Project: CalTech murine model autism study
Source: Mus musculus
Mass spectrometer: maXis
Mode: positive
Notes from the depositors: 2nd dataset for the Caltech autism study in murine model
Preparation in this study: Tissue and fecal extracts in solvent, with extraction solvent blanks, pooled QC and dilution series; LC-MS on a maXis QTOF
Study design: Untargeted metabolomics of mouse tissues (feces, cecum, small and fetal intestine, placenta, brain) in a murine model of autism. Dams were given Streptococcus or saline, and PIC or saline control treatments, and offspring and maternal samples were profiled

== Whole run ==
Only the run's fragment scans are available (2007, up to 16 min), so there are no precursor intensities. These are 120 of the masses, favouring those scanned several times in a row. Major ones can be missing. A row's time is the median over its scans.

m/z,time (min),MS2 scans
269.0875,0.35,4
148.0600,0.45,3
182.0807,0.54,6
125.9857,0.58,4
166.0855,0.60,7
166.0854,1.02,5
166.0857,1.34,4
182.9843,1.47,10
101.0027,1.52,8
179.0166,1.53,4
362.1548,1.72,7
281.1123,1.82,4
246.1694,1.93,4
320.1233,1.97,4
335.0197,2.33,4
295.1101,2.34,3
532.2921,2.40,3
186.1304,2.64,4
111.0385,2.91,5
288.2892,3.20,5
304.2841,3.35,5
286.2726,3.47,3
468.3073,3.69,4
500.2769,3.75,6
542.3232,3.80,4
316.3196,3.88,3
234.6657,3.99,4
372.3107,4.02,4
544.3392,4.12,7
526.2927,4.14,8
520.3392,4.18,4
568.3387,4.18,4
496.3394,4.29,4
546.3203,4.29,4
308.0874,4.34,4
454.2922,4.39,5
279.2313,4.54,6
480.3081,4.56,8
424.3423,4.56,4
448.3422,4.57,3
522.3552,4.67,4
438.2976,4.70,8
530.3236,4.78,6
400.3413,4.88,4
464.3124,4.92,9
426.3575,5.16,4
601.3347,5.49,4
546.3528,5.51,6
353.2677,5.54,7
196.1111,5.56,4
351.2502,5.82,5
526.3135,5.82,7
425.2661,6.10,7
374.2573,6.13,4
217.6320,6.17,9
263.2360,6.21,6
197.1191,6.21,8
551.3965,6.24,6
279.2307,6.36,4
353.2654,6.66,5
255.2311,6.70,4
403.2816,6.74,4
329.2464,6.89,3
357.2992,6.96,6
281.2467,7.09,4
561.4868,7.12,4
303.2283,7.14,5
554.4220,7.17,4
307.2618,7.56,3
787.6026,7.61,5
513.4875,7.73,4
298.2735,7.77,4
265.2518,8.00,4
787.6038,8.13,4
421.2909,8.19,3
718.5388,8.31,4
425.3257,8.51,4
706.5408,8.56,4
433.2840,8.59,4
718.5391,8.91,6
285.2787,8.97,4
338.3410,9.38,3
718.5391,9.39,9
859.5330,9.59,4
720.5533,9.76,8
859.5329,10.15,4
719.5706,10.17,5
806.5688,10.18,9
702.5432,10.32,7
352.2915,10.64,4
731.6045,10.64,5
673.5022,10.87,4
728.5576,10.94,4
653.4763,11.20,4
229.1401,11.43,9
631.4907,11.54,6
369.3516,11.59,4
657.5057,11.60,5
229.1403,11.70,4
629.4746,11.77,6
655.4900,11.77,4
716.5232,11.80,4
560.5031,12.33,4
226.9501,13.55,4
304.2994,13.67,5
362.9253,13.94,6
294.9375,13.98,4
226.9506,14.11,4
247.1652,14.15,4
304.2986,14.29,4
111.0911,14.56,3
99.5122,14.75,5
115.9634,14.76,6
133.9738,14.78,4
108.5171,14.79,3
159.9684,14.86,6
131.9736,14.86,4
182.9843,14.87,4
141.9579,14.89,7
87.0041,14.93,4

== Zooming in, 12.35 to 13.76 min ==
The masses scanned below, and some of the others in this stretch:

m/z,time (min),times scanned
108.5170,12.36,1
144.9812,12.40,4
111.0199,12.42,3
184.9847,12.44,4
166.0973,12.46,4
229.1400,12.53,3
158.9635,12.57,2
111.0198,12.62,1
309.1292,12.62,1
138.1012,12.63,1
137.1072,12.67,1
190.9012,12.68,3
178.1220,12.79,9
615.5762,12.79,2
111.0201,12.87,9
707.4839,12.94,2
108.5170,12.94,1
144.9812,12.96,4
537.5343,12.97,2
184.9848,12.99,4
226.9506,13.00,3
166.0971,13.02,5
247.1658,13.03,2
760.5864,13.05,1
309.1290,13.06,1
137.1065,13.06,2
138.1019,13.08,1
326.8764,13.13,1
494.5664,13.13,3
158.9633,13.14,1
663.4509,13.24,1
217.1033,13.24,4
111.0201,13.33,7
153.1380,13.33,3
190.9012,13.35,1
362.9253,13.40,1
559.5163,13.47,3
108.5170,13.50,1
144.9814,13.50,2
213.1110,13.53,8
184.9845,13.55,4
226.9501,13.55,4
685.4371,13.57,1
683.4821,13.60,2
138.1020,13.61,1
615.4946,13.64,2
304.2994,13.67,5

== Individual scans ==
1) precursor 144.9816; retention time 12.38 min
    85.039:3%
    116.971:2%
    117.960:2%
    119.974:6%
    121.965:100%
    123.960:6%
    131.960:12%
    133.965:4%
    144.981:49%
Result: Likely inorganic or metal-containing ion.

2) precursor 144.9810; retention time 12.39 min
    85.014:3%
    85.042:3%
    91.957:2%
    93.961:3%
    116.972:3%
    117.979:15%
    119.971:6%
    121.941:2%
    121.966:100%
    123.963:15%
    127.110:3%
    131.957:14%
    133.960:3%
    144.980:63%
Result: Likely inorganic or metal-containing ion.

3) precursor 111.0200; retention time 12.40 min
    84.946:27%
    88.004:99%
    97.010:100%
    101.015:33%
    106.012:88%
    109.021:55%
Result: Tentative composition C2H8O3P+. This scan alone may not settle the call. Some main peaks are unassigned, so the spectrum may be mixed.

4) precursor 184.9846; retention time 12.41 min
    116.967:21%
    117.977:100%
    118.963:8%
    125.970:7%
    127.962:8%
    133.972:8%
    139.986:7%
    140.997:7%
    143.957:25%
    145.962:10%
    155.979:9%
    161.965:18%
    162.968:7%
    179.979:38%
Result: Likely inorganic or metal-containing ion.

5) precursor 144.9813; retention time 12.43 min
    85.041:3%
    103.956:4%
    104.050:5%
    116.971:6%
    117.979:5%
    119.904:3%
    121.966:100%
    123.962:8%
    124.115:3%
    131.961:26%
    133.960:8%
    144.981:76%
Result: Likely inorganic or metal-containing ion.

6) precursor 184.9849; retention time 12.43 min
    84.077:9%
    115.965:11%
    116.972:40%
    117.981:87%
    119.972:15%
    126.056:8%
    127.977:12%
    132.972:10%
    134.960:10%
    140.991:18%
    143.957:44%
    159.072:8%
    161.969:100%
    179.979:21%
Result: Likely inorganic or metal-containing ion.

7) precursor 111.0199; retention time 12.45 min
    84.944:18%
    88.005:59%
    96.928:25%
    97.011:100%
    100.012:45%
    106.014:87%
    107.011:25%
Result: Tentative composition C2H8O3P+. This scan alone may not settle the call.

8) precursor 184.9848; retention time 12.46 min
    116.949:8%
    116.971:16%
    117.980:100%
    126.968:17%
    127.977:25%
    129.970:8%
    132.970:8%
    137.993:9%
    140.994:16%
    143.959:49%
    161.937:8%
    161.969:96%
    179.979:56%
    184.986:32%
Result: Likely inorganic or metal-containing ion.

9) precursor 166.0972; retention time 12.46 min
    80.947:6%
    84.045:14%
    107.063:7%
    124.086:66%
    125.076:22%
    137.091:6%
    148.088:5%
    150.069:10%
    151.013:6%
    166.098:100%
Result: Tentative composition C8H12N3O+. This scan alone may not settle the call.
Fragment ions:
- 84.045 C4H6NO+ (C4H6N2 lost)
- 124.086 C6H10N3+ (C2H2O lost)
- 148.088 C8H10N3+ (H2O lost)
- 166.098 C8H12N3O+ (precursor)
Chance of each structure for C8H11N3O [M+H]+:
- N-(2,5-dimethylpyrimidin-4-yl)acetamide, CC(=O)Nc1nc(C)ncc1C (in silico) (0.05)
- N-(2,6-dimethylpyrimidin-4-yl)acetamide, CC(=O)Nc1cc(C)nc(C)n1 (in silico) (0.04)
- N-(4,6-dimethylpyrimidin-2-yl)acetamide, CC(=O)Nc1nc(C)cc(C)n1 (0.04)
- something else (0.87)

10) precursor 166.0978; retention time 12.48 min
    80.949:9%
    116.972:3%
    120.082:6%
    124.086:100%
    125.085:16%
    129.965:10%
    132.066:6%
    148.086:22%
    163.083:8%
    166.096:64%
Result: C8H12N3O+; most likely C8H11N3O as [M+H]+. No structure assigned. This scan alone may not settle the call.
Fragment ions:
- 124.086 C6H10N3+ (C2H2O lost)
- 148.086 C8H10N3+ (H2O lost)
- 166.096 C8H12N3O+ (precursor)
Chance of each structure for C8H11N3O [M+H]+:
- N-(2,5-dimethylpyrimidin-4-yl)acetamide, CC(=O)Nc1nc(C)ncc1C (in silico) (0.06)
- N-(2,6-dimethylpyrimidin-4-yl)acetamide, CC(=O)Nc1cc(C)nc(C)n1 (in silico) (0.05)
- N-(4,6-dimethylpyrimidin-2-yl)acetamide, CC(=O)Nc1nc(C)cc(C)n1 (0.05)
- something else (0.84)

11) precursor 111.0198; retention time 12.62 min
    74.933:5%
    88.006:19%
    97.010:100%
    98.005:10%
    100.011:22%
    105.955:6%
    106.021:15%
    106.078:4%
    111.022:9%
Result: The ion is C2H8O3P+. This scan alone may not settle the call. Some main peaks are unassigned, so the spectrum may be mixed.

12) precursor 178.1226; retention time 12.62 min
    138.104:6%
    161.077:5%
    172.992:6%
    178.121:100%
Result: The ion is C11H16NO+.

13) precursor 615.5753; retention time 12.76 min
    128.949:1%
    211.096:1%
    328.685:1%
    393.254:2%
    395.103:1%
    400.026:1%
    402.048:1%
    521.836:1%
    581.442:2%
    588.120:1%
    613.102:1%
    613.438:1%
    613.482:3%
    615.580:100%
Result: Tentative composition C38H76N2NaO2+. Another ion of the same compound would help confirm this.

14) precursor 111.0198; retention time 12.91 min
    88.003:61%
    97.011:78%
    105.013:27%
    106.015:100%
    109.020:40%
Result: Tentative composition C2H8O3P+.

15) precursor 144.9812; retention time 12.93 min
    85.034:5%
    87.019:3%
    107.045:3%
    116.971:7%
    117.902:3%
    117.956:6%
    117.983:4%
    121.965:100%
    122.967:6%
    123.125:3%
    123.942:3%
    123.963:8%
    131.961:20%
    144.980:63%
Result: Likely inorganic or metal-containing ion.

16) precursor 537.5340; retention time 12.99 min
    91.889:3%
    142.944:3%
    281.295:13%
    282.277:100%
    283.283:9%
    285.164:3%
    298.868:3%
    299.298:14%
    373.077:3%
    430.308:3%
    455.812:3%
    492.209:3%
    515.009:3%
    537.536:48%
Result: Tentatively N-[2-(hexadecanoylamino)ethyl]hexadecanamide, CCCCCCCCCCCCCCCC(=O)NCCNC(=O)CCCCCCCCCCCCCCC or a related isomer (C34H68N2O2, [M+H]+). Likely class: Fatty Acyls. This scan alone may not settle the call.
Fragment ions:
- 281.295 C18H37N2+
- 282.277 C18H36NO+
- 537.536 C34H69N2O2+ (precursor)

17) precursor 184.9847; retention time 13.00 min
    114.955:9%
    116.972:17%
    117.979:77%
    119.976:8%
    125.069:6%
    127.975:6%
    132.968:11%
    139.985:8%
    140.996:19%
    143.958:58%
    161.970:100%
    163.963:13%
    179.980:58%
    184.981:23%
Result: Likely inorganic or metal-containing ion.

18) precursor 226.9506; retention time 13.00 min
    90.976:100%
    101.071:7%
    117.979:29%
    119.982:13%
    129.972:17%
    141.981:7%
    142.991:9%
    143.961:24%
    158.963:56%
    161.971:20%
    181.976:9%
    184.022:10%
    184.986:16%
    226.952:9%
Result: Likely salt cluster ion. This scan alone may not settle the call.

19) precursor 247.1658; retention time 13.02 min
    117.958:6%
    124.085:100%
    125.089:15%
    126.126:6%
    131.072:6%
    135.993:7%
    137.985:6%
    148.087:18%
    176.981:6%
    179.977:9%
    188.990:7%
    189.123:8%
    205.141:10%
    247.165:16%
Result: Tentative composition C12H19N6+. This scan alone may not settle the call. Some main peaks are unassigned, so the spectrum may be mixed.

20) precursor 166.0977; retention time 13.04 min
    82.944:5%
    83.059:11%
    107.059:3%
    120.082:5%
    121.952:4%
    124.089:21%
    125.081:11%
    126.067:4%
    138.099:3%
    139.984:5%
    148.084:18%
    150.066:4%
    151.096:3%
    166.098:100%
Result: The ion is C8H12N3O+. This scan alone may not settle the call.

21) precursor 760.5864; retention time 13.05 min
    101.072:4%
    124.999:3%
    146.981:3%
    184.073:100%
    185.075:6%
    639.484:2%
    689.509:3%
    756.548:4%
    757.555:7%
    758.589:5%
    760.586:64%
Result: [M+H]+ of PC 34:1, C42H82NO8P. This scan alone may not settle the call.
Fragment ions:
- 184.073 C5H15NO4P+
- 760.586 C42H83NO8P+ (precursor)

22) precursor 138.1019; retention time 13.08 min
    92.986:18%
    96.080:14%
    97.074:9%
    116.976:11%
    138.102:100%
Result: Tentative composition C7H12N3+.

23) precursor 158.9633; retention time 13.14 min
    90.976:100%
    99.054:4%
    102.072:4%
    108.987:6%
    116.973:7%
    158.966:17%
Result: Likely salt cluster ion.

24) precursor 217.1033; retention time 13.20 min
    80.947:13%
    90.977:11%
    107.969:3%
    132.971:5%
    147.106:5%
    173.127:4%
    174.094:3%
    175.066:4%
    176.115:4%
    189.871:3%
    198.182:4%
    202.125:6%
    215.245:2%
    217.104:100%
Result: Likely inorganic or metal-containing ion. This scan alone may not settle the call.

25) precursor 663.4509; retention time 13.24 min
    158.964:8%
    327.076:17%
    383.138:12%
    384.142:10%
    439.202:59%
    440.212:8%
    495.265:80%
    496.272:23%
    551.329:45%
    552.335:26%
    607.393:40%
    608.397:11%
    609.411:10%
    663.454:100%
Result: Tentative: Tris(2,4-di-tert-butylphenyl)phosphate (C42H63O4P, [M+H]+), CC(C)(C)c1ccc(OP(=O)(Oc2ccc(C(C)(C)C)cc2C(C)(C)C)Oc2ccc(C(C)(C)C)cc2C(C)(C)C)c(C(C)(C)C)c1, or a close isomer. (Organic phosphoric acids and derivatives).
Fragment ions:
- 327.076 C18H16O4P+
- 383.138 C22H24O4P+
- 439.202 C26H32O4P+
- 495.265 C30H40O4P+
- 551.329 C34H48O4P+
- 607.393 C38H56O4P+ (C4H8 lost)
- 663.454 C42H64O4P+ (precursor)

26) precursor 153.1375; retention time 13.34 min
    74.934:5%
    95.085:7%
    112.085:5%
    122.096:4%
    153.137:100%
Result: The ion is C9H17N2+.
Fragment ions:
- 95.085 C7H11+ (C2H6N2 lost)
- 122.096 C8H12N+ (CH5N lost)
- 153.137 C9H17N2+ (precursor)

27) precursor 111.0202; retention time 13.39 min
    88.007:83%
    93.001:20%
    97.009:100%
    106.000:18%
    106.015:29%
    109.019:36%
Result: Tentative composition C2H8O3P+. This scan alone may not settle the call.

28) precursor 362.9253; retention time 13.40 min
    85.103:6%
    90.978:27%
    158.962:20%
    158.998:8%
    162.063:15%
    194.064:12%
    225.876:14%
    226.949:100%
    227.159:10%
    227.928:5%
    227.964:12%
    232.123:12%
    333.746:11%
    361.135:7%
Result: Likely salt cluster ion. This scan alone may not settle the call.

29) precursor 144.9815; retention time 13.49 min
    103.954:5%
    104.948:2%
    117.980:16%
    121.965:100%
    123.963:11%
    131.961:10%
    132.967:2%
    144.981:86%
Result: Likely inorganic or metal-containing ion.

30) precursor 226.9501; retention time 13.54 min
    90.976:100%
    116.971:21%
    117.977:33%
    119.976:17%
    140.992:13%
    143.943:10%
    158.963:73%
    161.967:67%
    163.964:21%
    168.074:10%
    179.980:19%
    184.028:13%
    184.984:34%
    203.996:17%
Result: Likely salt cluster ion.

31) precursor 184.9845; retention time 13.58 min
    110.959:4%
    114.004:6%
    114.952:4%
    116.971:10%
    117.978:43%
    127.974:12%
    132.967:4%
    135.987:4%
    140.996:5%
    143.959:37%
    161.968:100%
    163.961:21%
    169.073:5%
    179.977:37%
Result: Likely inorganic or metal-containing ion.

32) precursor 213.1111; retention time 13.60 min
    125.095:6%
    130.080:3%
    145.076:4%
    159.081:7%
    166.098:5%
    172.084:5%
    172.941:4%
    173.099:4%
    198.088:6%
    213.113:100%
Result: Tentative composition C12H13N4+. This scan alone may not settle the call.

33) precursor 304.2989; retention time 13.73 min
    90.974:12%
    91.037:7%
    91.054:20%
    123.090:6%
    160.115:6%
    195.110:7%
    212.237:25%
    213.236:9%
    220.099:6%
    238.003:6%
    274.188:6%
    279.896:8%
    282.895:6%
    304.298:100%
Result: The ion is C21H38N+.

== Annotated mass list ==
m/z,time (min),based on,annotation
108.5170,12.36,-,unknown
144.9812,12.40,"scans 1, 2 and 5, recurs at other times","probably an inorganic or metal-containing ion (perhaps background, or a peak's tail)"
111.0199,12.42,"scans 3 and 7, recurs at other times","tentatively C2H8O3P+ (the spectrum may be mixed) (perhaps background, or a peak's tail)"
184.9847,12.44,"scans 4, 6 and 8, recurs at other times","probably an inorganic or metal-containing ion (perhaps background, or a peak's tail)"
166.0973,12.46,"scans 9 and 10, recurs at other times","probably C8H11N3O [M+H]+ (perhaps background, or a peak's tail)"
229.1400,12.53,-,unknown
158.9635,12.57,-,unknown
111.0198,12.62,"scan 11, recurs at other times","probably C2H8O3P+ (the spectrum may be mixed) (perhaps background, or a peak's tail)"
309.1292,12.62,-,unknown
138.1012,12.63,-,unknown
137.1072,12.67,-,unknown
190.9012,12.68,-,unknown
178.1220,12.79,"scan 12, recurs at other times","probably C11H16NO+ (perhaps background, or a peak's tail)"
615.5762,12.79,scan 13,tentatively C38H76N2NaO2+
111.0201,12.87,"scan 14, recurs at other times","tentatively C2H8O3P+ (perhaps background, or a peak's tail)"
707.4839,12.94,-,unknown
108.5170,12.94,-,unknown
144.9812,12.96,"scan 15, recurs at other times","probably an inorganic or metal-containing ion (perhaps background, or a peak's tail)"
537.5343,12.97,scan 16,"tentatively N-[2-(hexadecanoylamino)ethyl]hexadecanamide or an isomer, C34H68N2O2 [M+H]+, usually a lab contaminant"
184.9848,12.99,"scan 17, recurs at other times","probably an inorganic or metal-containing ion (perhaps background, or a peak's tail)"
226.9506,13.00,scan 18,probably a salt cluster ion
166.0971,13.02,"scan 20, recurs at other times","probably C8H12N3O+ (perhaps background, or a peak's tail)"
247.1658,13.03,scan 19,tentatively C12H19N6+ (the spectrum may be mixed)
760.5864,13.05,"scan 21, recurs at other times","likely PC 34:1, C42H82NO8P [M+H]+ (perhaps background, or a peak's tail)"
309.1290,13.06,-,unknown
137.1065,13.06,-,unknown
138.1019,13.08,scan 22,tentatively C7H12N3+
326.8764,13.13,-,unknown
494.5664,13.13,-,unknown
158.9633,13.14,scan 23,probably a salt cluster ion
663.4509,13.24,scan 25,"tentatively Tris(2,4-di-tert-butylphenyl)phosphate or an isomer, C42H63O4P [M+H]+, usually a lab contaminant"
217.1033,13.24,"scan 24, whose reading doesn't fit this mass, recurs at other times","unknown (perhaps background, or a peak's tail)"
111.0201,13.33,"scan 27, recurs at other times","tentatively C2H8O3P+ (perhaps background, or a peak's tail)"
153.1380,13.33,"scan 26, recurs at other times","C9H17N2+ (perhaps background, or a peak's tail)"
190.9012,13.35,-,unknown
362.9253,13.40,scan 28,probably a salt cluster ion
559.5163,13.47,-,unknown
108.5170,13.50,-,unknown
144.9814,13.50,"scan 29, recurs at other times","probably an inorganic or metal-containing ion (perhaps background, or a peak's tail)"
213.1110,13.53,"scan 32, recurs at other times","tentatively C12H13N4+ (perhaps background, or a peak's tail)"
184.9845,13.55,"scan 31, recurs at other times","probably an inorganic or metal-containing ion (perhaps background, or a peak's tail)"
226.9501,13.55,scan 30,probably a salt cluster ion
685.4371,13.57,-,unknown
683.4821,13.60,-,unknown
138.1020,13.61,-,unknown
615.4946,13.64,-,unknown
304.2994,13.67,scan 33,probably C21H38N+